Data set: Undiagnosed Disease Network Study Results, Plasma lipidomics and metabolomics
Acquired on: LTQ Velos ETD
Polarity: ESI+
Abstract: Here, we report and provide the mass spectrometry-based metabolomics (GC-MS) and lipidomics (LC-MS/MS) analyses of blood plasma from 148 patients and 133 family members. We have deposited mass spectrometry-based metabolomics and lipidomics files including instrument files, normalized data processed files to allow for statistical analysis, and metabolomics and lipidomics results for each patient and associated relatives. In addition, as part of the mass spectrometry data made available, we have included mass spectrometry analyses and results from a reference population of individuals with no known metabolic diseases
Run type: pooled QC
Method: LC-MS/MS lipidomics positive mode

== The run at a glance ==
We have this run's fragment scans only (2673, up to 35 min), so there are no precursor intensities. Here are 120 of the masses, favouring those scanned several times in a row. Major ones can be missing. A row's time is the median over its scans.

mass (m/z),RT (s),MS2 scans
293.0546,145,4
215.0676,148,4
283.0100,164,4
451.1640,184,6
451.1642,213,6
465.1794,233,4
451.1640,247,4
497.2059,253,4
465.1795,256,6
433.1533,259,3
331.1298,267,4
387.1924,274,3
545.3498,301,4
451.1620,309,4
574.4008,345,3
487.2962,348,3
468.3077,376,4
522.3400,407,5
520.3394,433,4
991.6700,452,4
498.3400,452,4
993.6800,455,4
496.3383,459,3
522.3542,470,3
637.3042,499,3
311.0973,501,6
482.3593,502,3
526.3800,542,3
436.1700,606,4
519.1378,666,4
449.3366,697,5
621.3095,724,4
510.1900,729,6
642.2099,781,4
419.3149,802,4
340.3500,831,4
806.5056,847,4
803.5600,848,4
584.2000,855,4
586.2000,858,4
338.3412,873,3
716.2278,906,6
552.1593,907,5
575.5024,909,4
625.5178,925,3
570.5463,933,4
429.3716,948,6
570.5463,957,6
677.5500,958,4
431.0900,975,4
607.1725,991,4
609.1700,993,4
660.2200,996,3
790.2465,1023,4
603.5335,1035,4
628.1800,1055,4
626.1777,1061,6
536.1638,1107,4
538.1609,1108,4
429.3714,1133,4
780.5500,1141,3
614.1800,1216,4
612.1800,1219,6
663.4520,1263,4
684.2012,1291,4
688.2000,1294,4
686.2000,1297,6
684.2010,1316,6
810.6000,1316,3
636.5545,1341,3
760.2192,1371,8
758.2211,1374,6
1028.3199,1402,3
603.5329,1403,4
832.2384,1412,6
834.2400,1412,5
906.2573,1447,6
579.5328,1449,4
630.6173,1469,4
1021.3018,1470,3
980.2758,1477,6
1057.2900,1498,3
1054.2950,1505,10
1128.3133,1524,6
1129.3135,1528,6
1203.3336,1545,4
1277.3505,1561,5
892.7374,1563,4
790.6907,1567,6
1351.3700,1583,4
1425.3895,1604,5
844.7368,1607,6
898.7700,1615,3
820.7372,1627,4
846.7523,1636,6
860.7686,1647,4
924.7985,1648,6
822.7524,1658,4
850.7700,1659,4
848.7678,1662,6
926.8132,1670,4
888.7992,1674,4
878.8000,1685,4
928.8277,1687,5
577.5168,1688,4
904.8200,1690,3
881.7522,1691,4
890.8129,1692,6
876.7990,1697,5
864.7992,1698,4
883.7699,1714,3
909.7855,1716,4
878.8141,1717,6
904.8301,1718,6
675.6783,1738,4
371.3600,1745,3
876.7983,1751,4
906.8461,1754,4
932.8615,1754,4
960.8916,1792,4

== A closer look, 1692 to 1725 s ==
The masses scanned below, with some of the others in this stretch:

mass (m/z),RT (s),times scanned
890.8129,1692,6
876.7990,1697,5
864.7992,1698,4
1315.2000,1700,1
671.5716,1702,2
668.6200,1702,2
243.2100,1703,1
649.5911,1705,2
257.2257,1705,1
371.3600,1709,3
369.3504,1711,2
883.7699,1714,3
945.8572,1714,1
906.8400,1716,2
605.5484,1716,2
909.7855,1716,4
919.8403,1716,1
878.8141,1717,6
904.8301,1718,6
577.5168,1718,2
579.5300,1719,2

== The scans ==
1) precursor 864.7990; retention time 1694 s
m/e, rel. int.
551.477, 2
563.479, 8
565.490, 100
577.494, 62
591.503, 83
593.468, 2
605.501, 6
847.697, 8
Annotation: Ion formula probably C54H106NO6+. Much of the strong signal is not assigned to this ion.

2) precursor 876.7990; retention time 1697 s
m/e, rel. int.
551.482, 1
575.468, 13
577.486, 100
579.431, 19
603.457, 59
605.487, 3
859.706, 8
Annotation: Composition C55H106NO6+; not identified further. A better scan would help confirm this.

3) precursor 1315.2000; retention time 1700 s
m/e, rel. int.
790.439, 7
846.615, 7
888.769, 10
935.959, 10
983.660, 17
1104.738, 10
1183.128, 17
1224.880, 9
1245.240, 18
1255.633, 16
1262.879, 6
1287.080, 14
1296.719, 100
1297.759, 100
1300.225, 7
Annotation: Composition C90H156NO4+; not identified further. This ion alone may not settle the call. Much of the strong signal is not assigned to this ion.

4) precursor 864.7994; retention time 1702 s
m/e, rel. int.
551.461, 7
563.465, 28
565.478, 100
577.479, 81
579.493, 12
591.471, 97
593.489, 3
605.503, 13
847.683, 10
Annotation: Composition C54H106NO6+; not identified further. A better scan would help confirm this. Much of the strong signal is not assigned to this ion.

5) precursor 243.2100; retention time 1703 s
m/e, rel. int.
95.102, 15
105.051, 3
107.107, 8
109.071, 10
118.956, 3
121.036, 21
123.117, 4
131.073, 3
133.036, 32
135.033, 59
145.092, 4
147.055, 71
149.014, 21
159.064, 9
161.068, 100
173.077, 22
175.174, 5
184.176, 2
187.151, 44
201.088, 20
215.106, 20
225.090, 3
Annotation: Composition C18H27+; not identified further. A better scan would help confirm this. Much of the strong signal is not assigned to this ion.

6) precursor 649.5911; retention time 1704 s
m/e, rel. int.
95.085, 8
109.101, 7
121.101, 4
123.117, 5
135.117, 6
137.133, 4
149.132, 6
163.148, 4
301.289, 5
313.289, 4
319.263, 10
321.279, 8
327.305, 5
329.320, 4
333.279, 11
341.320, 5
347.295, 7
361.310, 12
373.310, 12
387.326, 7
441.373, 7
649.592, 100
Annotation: Ion formula probably C45H77O2+. Estimated probability 0.77.
Fragment ions: 649.592 precursor | 441.373 C30H49O2+ | 387.326 C26H43O2+ | 373.310 C25H41O2+ | 361.310 C24H41O2+ | 347.295 C23H39O2+ | 341.320 C25H41+ | 333.279 C22H37O2+ | 329.320 C24H41+ | 327.305 C24H39+ | 321.279 C21H37O2+ | 319.263 C21H35O2+ | 313.289 C23H37+ | 301.289 C22H37+ | 163.148 C12H19+ | 149.132 C11H17+ | 137.133 C10H17+ | 135.117 C10H15+ | 123.117 C9H15+ | 121.101 C9H13+ | 109.101 C8H13+ | 95.085 C7H11+

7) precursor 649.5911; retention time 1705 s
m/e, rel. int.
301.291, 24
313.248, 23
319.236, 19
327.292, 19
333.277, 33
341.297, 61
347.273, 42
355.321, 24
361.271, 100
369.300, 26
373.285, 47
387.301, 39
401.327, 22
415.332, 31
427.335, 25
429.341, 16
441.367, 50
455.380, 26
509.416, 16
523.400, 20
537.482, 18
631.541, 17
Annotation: Ion formula probably C45H77O2+. A better scan would help confirm this. Much of the strong signal is not assigned to this ion.

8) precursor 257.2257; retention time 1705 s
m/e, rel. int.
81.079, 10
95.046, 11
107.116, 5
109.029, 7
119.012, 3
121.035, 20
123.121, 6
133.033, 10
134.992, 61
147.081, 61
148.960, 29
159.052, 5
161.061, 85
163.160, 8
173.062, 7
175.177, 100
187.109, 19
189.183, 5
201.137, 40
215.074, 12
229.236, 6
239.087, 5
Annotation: Composition C19H29+; not identified further. A better scan would help confirm this. Much of the strong signal is not assigned to this ion.

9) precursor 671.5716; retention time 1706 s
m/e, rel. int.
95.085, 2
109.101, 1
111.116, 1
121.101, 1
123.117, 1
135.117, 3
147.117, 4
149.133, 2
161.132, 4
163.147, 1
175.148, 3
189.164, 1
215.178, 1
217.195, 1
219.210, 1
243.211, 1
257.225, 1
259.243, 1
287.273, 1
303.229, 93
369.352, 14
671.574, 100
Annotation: Level 3: C45H76O2 | [M+Na]+ | CE 18:2 or isomer. Double-bond position and branching are not determined.
Fragment ions: 671.574 precursor | 369.352 C27H45+ | 303.229 C18H32NaO2+ | 259.243 C19H31+ | 161.132 C12H17+ | 121.101 C9H13+

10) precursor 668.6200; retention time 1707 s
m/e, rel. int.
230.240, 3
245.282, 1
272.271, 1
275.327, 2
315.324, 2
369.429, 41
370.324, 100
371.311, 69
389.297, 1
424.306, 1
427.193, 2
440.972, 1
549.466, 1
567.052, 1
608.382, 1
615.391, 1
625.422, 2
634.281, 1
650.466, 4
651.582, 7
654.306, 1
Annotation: Ion formula probably C41H82NO5+. A better scan would help confirm this. Much of the strong signal is not assigned to this ion.

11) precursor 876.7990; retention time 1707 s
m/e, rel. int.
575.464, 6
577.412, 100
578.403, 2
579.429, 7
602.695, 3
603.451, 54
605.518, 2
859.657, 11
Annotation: Ion formula probably C55H106NO6+. Much of the strong signal is not assigned to this ion.

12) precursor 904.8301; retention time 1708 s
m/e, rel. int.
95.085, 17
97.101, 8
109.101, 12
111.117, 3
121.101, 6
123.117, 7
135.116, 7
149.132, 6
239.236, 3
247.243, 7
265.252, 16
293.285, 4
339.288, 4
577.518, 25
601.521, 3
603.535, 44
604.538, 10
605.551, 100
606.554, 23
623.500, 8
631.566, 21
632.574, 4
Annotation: [M+NH4]+ of TG 54:2, C57H106O6 (rule-based lipid annotation). Sum composition; the individual chains are not resolved.
Fragment ions: 631.566 C41H75O4+ | 605.551 C39H73O4+ | 603.535 C39H71O4+ | 577.518 C37H69O4+ | 265.252 C18H33O+ | 247.243 C18H31+ | 149.132 C11H17+ | 135.116 C10H15+ | 123.117 C9H15+ | 121.101 C9H13+ | 109.101 C8H13+ | 97.101 C7H13+ | 95.085 C7H11+

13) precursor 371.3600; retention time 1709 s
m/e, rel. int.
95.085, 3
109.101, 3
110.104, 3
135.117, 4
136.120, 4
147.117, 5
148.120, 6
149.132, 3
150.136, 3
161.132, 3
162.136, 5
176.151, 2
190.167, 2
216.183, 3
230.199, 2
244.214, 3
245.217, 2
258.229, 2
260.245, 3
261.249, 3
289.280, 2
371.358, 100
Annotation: Small ions: 161.132 C12H17+, 149.132 C11H17+, 147.117 C11H15+, 135.117 C10H15+, 109.101 C8H13+, 95.085 C7H11+.

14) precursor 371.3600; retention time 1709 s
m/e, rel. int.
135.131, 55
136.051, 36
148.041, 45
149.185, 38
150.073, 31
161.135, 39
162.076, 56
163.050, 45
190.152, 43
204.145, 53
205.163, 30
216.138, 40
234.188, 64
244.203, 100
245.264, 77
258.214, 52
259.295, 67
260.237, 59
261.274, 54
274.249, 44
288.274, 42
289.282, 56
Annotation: Small ions: 162.076 C6H12NO4+.

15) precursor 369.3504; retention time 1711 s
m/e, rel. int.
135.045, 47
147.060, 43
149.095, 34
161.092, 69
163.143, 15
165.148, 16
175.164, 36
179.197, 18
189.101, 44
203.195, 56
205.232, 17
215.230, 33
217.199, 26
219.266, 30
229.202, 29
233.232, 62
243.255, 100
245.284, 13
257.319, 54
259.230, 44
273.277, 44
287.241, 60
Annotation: Composition C27H45+; not identified further. A better scan would help confirm this. Much of the strong signal is not assigned to this ion.

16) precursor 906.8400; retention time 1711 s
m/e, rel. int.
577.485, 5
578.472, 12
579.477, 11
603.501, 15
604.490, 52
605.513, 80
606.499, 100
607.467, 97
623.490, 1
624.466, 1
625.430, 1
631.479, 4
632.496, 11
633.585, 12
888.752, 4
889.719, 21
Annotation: Ion formula probably C57H110NO6+. The selected precursor is its M+2 isotope peak.

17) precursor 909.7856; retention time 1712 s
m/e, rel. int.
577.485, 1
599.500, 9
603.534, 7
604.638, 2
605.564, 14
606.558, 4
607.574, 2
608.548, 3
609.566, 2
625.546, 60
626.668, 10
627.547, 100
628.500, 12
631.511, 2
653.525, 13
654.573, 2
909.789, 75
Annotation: Comes out with scan 12, and together they fit one molecule, C57H106O6, as [M+NH4]+ there and [M+Na]+ here. That would make the ion C57H106NaO6+.

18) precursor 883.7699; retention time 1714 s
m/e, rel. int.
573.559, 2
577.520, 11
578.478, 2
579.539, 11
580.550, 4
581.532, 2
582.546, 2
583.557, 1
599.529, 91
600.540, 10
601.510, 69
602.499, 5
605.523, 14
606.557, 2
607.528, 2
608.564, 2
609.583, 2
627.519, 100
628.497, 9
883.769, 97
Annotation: Composition C55H104NaO6+; not identified further. A better scan would help confirm this.

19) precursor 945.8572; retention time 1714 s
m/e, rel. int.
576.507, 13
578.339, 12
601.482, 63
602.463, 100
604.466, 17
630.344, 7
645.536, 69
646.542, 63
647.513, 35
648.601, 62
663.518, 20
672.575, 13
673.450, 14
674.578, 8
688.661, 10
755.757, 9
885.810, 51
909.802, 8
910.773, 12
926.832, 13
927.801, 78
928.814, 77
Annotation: Composition C59H113N2O6+; not identified further. This ion alone may not settle the call.

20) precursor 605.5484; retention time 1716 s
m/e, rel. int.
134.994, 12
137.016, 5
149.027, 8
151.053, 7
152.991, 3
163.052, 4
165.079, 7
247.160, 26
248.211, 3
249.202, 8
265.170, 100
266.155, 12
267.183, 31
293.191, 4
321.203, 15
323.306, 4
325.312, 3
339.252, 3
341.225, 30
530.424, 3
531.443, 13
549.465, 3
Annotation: Composition C39H73O4+; not identified further. A better scan would help confirm this. Much of the strong signal is not assigned to this ion.

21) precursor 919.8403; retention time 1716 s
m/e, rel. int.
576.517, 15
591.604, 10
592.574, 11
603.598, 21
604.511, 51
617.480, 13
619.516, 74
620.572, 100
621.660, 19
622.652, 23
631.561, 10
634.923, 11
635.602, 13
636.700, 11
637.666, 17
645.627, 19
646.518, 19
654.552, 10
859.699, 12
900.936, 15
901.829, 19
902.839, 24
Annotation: Ion formula probably C57H111N2O6+. This ion alone may not settle the call. Estimated probability 0.63.
Fragment ions: 902.839 C57H110N2O5+• | 901.829 C57H109N2O5+ (H2O lost) | 645.627 C42H81N2O2+ | 637.666 C46H85+ | 636.700 C43H90NO+ | 631.561 C36H75N2O6+ | 619.516 C38H69NO5+•

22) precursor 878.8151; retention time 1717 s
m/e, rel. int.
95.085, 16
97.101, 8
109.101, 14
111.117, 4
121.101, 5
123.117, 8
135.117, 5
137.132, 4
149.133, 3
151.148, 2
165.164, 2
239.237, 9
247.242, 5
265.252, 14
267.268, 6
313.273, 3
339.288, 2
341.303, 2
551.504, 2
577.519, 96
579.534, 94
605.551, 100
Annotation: [M+NH4]+ of TG 52:1, C55H104O6 (rule-based lipid annotation).
Fragment ions: 605.551 C39H73O4+ | 579.534 C37H71O4+ | 577.519 C37H69O4+ | 267.268 C18H35O+ | 265.252 C18H33O+ | 247.242 C18H31+ | 239.237 C16H31O+ | 137.132 C10H17+ | 135.117 C10H15+ | 123.117 C9H15+ | 121.101 C9H13+ | 111.117 C8H15+ | 109.101 C8H13+ | 97.101 C7H13+ | 95.085 C7H11+

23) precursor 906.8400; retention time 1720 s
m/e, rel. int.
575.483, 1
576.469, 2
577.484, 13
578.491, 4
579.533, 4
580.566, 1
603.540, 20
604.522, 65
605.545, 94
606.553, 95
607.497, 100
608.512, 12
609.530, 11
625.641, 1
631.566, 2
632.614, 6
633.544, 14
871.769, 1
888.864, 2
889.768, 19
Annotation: Ion formula probably C57H110NO6+. The selected precursor is its M+2 isotope peak.

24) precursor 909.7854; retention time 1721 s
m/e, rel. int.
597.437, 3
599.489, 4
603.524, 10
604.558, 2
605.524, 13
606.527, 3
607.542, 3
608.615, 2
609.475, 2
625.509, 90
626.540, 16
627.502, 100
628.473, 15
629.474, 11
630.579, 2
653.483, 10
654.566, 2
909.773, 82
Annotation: This mass peaks at the same time as that of scan 12, and the two masses fit one molecule, C57H106O6, as [M+NH4]+ there and [M+Na]+ here. So this ion is probably C57H106NaO6+.

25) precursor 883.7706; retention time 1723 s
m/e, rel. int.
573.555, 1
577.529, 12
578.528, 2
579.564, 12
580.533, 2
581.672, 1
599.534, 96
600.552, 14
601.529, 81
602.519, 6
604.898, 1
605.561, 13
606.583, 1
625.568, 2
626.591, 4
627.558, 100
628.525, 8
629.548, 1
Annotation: Appears at about the same time as scan 22, and the two masses fit one molecule, C55H104O6, as [M+NH4]+ there and [M+Na]+ here. The ion is then C55H104NaO6+.

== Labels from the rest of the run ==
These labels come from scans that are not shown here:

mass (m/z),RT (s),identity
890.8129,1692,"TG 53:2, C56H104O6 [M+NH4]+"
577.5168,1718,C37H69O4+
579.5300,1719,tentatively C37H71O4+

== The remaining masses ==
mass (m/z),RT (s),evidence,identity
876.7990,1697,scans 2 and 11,probably C55H106NO6+
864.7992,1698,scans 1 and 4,tentatively C54H106NO6+ (the spectrum may be mixed)
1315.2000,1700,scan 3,probably C90H156NO4+ (the spectrum may be mixed)
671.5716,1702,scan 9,"tentatively CE 18:2 or an isomer, C45H76O2 [M+Na]+"
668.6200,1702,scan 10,tentatively C41H82NO5+ (the spectrum may be mixed)
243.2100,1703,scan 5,probably C18H27+ (the spectrum may be mixed)
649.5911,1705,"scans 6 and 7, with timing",probably [M+H]+ of the molecule that gives 671.5716 (tentatively CE 18:2 or an isomer)
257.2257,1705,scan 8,probably C19H29+ (the spectrum may be mixed)
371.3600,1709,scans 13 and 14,unknown
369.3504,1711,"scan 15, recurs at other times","probably C27H45+ (the spectrum may be mixed) (perhaps background, or a peak's tail)"
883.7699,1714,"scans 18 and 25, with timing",probably [M+Na]+ of the molecule that gives 878.8141 (TG 52:1)
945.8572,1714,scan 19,probably C59H113N2O6+
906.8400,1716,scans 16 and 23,perhaps an isotope peak of C57H110NO6+
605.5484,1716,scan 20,probably C39H73O4+ (the spectrum may be mixed)
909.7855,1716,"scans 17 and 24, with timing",probably [M+Na]+ of the molecule that gives 904.8301 (TG 54:2)
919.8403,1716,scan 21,tentatively C57H111N2O6+
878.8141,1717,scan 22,"TG 52:1, C55H104O6 [M+NH4]+"
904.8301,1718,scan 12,"TG 54:2, C57H106O6 [M+NH4]+"

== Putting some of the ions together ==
- At 1702 s, 2 masses probably come from one molecule, tentatively CE 18:2 or an isomer (C45H76O2): 671.5716 [M+Na]+ and 649.5911 [M+H]+.
- At 1717 s, 2 masses probably come from one molecule, TG 52:1 (C55H104O6): 878.8141 [M+NH4]+ and 883.7699 [M+Na]+.
- At 1718 s, 2 masses probably come from one molecule, TG 54:2 (C57H106O6): 904.8301 [M+NH4]+ and 909.7855 [M+Na]+.